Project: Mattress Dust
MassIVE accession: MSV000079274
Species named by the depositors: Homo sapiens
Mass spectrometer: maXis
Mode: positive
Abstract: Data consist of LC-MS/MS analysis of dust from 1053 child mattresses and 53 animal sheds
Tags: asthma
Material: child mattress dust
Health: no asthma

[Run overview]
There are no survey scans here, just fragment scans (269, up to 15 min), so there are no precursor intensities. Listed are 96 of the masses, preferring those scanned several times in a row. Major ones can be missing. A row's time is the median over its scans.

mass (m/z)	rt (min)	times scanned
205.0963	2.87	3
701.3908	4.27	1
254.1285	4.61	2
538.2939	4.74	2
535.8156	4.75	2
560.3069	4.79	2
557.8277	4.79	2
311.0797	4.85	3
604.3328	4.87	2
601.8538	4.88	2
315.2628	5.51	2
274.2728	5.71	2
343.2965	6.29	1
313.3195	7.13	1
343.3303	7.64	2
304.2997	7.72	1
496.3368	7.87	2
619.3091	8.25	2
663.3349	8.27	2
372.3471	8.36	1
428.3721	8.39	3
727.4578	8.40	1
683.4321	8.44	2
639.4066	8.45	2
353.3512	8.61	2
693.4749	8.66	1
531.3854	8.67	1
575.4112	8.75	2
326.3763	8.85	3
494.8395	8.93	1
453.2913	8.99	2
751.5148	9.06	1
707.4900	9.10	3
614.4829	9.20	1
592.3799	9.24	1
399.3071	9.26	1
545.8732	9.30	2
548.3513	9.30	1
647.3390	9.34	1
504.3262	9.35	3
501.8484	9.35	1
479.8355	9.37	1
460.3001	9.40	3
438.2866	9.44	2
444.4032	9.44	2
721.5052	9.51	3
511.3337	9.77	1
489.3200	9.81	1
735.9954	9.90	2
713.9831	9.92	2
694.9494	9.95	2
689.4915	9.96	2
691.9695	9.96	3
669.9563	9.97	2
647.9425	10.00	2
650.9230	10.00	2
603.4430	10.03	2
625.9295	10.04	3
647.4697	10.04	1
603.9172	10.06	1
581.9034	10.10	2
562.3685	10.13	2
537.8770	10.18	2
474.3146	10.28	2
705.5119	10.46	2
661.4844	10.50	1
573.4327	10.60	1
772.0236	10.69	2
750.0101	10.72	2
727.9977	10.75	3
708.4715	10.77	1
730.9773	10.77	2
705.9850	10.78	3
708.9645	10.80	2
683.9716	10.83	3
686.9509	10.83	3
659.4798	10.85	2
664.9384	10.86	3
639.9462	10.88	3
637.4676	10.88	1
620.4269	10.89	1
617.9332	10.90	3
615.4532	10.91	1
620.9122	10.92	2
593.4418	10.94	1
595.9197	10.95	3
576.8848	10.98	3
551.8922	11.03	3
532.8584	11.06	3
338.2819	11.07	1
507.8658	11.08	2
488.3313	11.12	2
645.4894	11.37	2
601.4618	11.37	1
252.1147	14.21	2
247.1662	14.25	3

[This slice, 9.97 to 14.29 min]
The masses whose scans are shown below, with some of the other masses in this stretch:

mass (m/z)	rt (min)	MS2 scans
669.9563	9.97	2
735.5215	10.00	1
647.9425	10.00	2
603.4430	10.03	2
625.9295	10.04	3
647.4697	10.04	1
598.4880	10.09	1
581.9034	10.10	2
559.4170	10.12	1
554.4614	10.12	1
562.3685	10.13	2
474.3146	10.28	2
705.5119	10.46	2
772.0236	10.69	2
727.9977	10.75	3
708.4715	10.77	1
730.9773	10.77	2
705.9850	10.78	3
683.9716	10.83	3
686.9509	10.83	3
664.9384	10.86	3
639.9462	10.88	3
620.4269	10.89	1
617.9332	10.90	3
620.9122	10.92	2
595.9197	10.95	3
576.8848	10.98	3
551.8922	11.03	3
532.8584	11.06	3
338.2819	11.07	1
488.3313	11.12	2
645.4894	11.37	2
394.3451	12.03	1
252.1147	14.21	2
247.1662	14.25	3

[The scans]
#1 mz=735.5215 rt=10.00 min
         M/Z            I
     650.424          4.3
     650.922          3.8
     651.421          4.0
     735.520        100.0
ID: C37H76NaO12+; most likely C37H76O12 as [M+Na]+. No structure assigned. Estimated probability 0.86. Class: Organooxygen compounds. This ion alone may not settle the call.
Peak assignments:
651.421 C31H64NaO12+ (C6H12 lost)
735.520 C37H76NaO12+ precursor

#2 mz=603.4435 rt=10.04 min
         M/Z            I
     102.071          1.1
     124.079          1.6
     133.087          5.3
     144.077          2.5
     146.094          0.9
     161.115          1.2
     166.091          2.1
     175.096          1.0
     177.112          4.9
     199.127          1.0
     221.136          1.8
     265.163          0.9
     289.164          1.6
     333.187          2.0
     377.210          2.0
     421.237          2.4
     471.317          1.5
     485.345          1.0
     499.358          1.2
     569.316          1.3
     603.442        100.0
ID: C31H64NaO9+; most likely C31H64O9 as [M+Na]+. No structure assigned. Estimated probability 0.73.
Peak assignments:
161.115 C8H17O3+
175.096 C8H15O4+
265.163 C12H25O6+
333.187 C14H30NaO7+
377.210 C16H34NaO8+
421.237 C18H38NaO9+
485.345 C25H50NaO7+
603.442 C31H64NaO9+ precursor
Candidates for C31H64O9 [M+Na]+, with the chance of each:
CCCCCCCCCCCCCCCOCCOCCOCCOCCOCCOCCOCCOCCO (0.27)
CCCCCCCCCCCCCOCCOCCOCCOCCOCCOCCOCCOCCOCC (0.16)
CCCCCCCCCCCCOCC(C)OCC(C)OCC(C)OCCOCCOCCOCCOCCO (0.04)
not listed (0.53)

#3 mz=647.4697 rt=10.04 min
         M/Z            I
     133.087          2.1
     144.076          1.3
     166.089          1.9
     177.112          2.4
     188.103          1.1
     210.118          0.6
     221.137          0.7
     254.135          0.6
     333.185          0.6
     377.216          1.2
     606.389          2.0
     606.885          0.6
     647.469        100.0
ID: C33H68NaO10+; most likely C33H68O10 as [M+Na]+. No structure assigned. Estimated probability 0.75.
Peak assignments:
377.216 C16H34NaO8+
647.469 C33H68NaO10+ precursor
Candidates for C33H68O10 [M+Na]+, with the chance of each:
CCCCCCCCCCCCCCCOCCOCCOCCOCCOCCOCCOCCOCCOCCO (0.39)
CCCCCCCCCCCCCOCCOCCOCCOCCOCCOCCOCCOCCOCCOCC (0.12)
CCCCCCCCCCCCOCC(C)OCC(C)OCC(C)OCCOCCOCCOCCOCCOCCO (0.05)
not listed (0.44)

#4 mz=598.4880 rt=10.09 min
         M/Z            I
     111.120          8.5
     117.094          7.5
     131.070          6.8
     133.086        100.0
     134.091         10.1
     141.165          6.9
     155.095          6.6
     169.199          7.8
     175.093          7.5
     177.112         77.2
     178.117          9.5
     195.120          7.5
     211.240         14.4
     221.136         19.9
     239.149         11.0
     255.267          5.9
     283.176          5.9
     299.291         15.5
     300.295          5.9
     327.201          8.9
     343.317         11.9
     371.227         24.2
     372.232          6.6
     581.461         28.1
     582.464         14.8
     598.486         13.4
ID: Elutes with scan 2, and together they fit one molecule, C31H64O9, as [M+Na]+ there and [M+NH4]+ here. Tentatively CCCCCCCCCCCCCCCOCCOCCOCCOCCOCCOCCOCCOCCO or a related isomer (C31H64O9, [M+NH4]+). Estimated probability 0.51. Class: Organooxygen compounds.
Peak assignments:
131.070 C6H11O3+
141.165 C10H21+
211.240 C15H31+
239.149 C10H23O6+
255.267 C17H35O+
283.176 C12H27O7+
327.201 C14H31O8+
371.227 C16H35O9+
581.461 C31H65O9+ (NH3 lost)
582.464 C30H64NO9+ (CH4 lost)
598.486 C31H68NO9+ precursor
Candidates for C31H64O9 [M+NH4]+, with the chance of each:
CCCCCCCCCCCCCCCOCCOCCOCCOCCOCCOCCOCCOCCO (0.41)
not listed (0.59)

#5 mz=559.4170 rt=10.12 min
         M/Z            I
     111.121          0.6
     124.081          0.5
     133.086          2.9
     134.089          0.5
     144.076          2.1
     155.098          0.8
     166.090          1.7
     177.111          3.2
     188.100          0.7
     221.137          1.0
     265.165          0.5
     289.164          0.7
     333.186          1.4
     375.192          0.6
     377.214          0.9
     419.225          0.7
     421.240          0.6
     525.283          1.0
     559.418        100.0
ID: C29H60NaO8+; most likely C29H60O8 as [M+Na]+. No structure assigned. Estimated probability 0.72. Class: Organooxygen compounds.
Peak assignments:
265.165 C12H25O6+
333.186 C14H30NaO7+
377.214 C16H34NaO8+
559.418 C29H60NaO8+ precursor
Candidates for C29H60O8 [M+Na]+, with the chance of each:
CCCCCCCCCCCCCOCCOCCOCCOCCOCCOCCOCCOCC (0.36)
CCCCCCCCCCCCCCCOCCOCCOCCOCCOCCOCCOCCO (0.15)
CCCCCCCCCCCCOCCOCCOCCOCCOCCCCCOCCOCCO (0.04)
not listed (0.45)

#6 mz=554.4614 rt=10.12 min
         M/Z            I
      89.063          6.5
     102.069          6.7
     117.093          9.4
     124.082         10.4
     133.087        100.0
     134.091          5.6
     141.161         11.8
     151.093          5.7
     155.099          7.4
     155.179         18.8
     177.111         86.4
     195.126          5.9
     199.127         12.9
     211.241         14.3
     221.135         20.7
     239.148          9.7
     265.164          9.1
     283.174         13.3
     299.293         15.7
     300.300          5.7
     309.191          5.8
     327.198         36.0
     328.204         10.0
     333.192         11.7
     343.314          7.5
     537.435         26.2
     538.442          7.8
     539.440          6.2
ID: Comes out with scan 5, and together they fit one molecule, C29H60O8, as [M+Na]+ there and [M+NH4]+ here. Tentatively CCCCCCCCCCCCCCCOCCOCCOCCOCCOCCOCCOCCO or a related isomer (C29H60O8, [M+NH4]+). Estimated probability 0.53. Class: Organooxygen compounds.
Peak assignments:
117.093 C6H13O2+
155.179 C11H23+
211.241 C15H31+
239.148 C10H23O6+
265.164 C12H25O6+
283.174 C12H27O7+
299.293 C19H39O2+
327.198 C14H31O8+
537.435 C29H61O8+ (NH3 lost)

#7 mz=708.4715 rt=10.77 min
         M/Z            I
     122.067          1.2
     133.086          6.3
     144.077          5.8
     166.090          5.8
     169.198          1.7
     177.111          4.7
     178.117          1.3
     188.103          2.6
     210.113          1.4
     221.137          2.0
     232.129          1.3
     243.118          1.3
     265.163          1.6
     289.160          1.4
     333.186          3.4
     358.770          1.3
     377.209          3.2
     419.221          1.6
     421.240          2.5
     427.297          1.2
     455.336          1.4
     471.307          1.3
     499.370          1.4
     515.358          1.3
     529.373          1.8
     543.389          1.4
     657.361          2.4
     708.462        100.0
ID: Candidate ion formulas, none certain: C36H70NO10S+, score 0.13. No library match.

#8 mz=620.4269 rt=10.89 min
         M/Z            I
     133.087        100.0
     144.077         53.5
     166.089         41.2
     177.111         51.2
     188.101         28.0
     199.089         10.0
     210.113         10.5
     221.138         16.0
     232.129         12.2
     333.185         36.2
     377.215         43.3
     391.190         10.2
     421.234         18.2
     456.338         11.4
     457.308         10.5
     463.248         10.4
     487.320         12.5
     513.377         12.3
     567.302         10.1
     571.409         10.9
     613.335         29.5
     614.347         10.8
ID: Candidate ion formulas, none certain: C32H63NO8P+, score 0.35. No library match.

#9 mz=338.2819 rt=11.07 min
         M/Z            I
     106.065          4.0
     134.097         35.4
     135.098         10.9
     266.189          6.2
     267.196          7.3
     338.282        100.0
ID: Likely CC(C)(C)CC(C)(C)c1ccc(Nc2ccc(C(C)(C)C)cc2)cc1 (C24H35N, [M+H]+). Estimated probability 0.75. Class: Benzene and substituted derivatives.
Peak assignments:
106.065 C7H8N+
134.097 C9H12N+
266.189 C19H24N+ (piece *C(C)(C)c1ccc(Nc2ccc(C(C)(C)C)cc2)cc1)
338.282 C24H36N+ precursor
Candidates for C24H35N [M+H]+, with the chance of each:
CC(C)(C)CC(C)(C)c1ccc(Nc2ccc(C(C)(C)C)cc2)cc1 (0.75)
not listed (0.25)

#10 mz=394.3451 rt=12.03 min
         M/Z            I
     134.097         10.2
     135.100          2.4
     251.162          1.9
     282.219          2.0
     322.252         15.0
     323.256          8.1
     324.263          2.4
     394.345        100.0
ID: Tentatively DODPA, CC(C)(C)CC(C)(C)c1ccc(Nc2ccc(C(C)(C)CC(C)(C)C)cc2)cc1 (C28H43N, [M+H]+). Estimated probability 0.69. Class: Benzene and substituted derivatives.
Peak assignments:
134.097 C9H12N+
282.219 C20H28N+
322.252 C23H32N+ (C5H12 lost)
394.345 C28H44N+ precursor
Candidates for C28H43N [M+H]+, with the chance of each:
DODPA, CC(C)(C)CC(C)(C)c1ccc(Nc2ccc(C(C)(C)CC(C)(C)C)cc2)cc1 (0.69)
CCCCCC(C)(C)c1ccc(Nc2ccc(C(C)(C)CCCCC)cc2)cc1 (0.12)
CCC(C)(C)C(C)(C)c1ccc(Nc2ccc(C(C)(C)C(C)(C)CC)cc2)cc1 (0.04)
not listed (0.15)

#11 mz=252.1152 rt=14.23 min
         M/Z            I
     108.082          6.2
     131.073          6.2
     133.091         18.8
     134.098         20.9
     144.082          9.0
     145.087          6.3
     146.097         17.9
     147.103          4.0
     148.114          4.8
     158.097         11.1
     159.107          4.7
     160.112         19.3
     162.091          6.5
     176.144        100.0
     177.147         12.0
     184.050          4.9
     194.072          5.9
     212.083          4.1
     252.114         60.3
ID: Low-mass fragments fit 108.082 C7H10N+. Candidate ion formulas, none certain: C14H19ClNO+, score 0.29; C12H18N3OS+, score 0.18. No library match.

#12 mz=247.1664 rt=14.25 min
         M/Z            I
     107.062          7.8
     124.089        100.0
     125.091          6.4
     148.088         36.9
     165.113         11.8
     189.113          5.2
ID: Ion formula probably C12H19N6+. Estimated probability 0.74.
Peak assignments:
107.062 C6H7N2+
124.089 C6H10N3+
148.088 C8H10N3+ (C4H9N3 lost)
165.113 C8H13N4+ (C4H6N2 lost)
189.113 C10H13N4+ (C2H6N2 lost)

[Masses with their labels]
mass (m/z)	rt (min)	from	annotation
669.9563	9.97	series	probably an ethoxylated polymer, in a series 44.026 Da apart in neutral mass
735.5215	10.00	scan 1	probably C37H76O12 [M+Na]+
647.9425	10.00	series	probably an ethoxylated polymer, in a series 44.026 Da apart in neutral mass
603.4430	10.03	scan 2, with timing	probably [M+Na]+ of the molecule that gives 598.4880 (tentatively CCCCCCCCCCCCCCCOCCOCCOCCOCCOCCOCCOCCOCCO or an isomer), usually a lab contaminant
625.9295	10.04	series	probably an ethoxylated polymer, in a series 44.026 Da apart in neutral mass
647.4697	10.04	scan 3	probably C33H68O10 [M+Na]+
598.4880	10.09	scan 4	tentatively CCCCCCCCCCCCCCCOCCOCCOCCOCCOCCOCCOCCOCCO or an isomer, C31H64O9 [M+NH4]+, usually a lab contaminant
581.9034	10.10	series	probably an ethoxylated polymer, in a series 44.026 Da apart in neutral mass
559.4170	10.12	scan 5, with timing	probably [M+Na]+ of the molecule that gives 554.4614 (tentatively CCCCCCCCCCCCCCCOCCOCCOCCOCCOCCOCCOCCO or an isomer), usually a lab contaminant
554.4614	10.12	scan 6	tentatively CCCCCCCCCCCCCCCOCCOCCOCCOCCOCCOCCOCCO or an isomer, C29H60O8 [M+NH4]+, usually a lab contaminant
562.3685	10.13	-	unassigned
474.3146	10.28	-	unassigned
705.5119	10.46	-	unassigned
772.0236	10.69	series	probably an ethoxylated polymer, in a series 44.026 Da apart in neutral mass
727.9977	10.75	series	probably an ethoxylated polymer, in a series 44.026 Da apart in neutral mass
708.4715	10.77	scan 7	unassigned
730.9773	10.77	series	probably an ethoxylated polymer, in a series 44.026 Da apart in neutral mass
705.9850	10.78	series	probably an ethoxylated polymer, in a series 44.026 Da apart in neutral mass
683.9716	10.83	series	probably an ethoxylated polymer, in a series 44.026 Da apart in neutral mass
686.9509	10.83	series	probably an ethoxylated polymer, in a series 44.026 Da apart in neutral mass
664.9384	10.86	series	probably an ethoxylated polymer, in a series 44.026 Da apart in neutral mass
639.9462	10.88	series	probably an ethoxylated polymer, in a series 44.026 Da apart in neutral mass
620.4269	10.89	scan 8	unassigned
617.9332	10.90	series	probably an ethoxylated polymer, in a series 44.026 Da apart in neutral mass
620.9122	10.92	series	probably an ethoxylated polymer, in a series 44.026 Da apart in neutral mass
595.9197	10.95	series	probably an ethoxylated polymer, in a series 44.026 Da apart in neutral mass
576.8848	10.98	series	probably an ethoxylated polymer, in a series 44.026 Da apart in neutral mass
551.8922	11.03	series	probably an ethoxylated polymer, in a series 44.026 Da apart in neutral mass
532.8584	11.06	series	probably an ethoxylated polymer, in a series 44.026 Da apart in neutral mass
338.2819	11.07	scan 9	likely CC(C)(C)CC(C)(C)c1ccc(Nc2ccc(C(C)(C)C)cc2)cc1, C24H35N [M+H]+, usually a lab contaminant
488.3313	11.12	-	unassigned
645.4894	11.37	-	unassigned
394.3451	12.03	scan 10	tentatively DODPA, C28H43N [M+H]+, usually a lab contaminant
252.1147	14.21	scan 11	unassigned
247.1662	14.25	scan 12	tentatively C12H19N6+

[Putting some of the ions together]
- At 10.09 min, 2 masses probably come from one molecule, tentatively CCCCCCCCCCCCCCCOCCOCCOCCOCCOCCOCCOCCOCCO or an isomer (C31H64O9), usually a lab contaminant: 598.4880 [M+NH4]+ and 603.4430 [M+Na]+.
- At 10.12 min, 2 masses probably come from one molecule, tentatively CCCCCCCCCCCCCCCOCCOCCOCCOCCOCCOCCOCCO or an isomer (C29H60O8), usually a lab contaminant: 554.4614 [M+NH4]+ and 559.4170 [M+Na]+.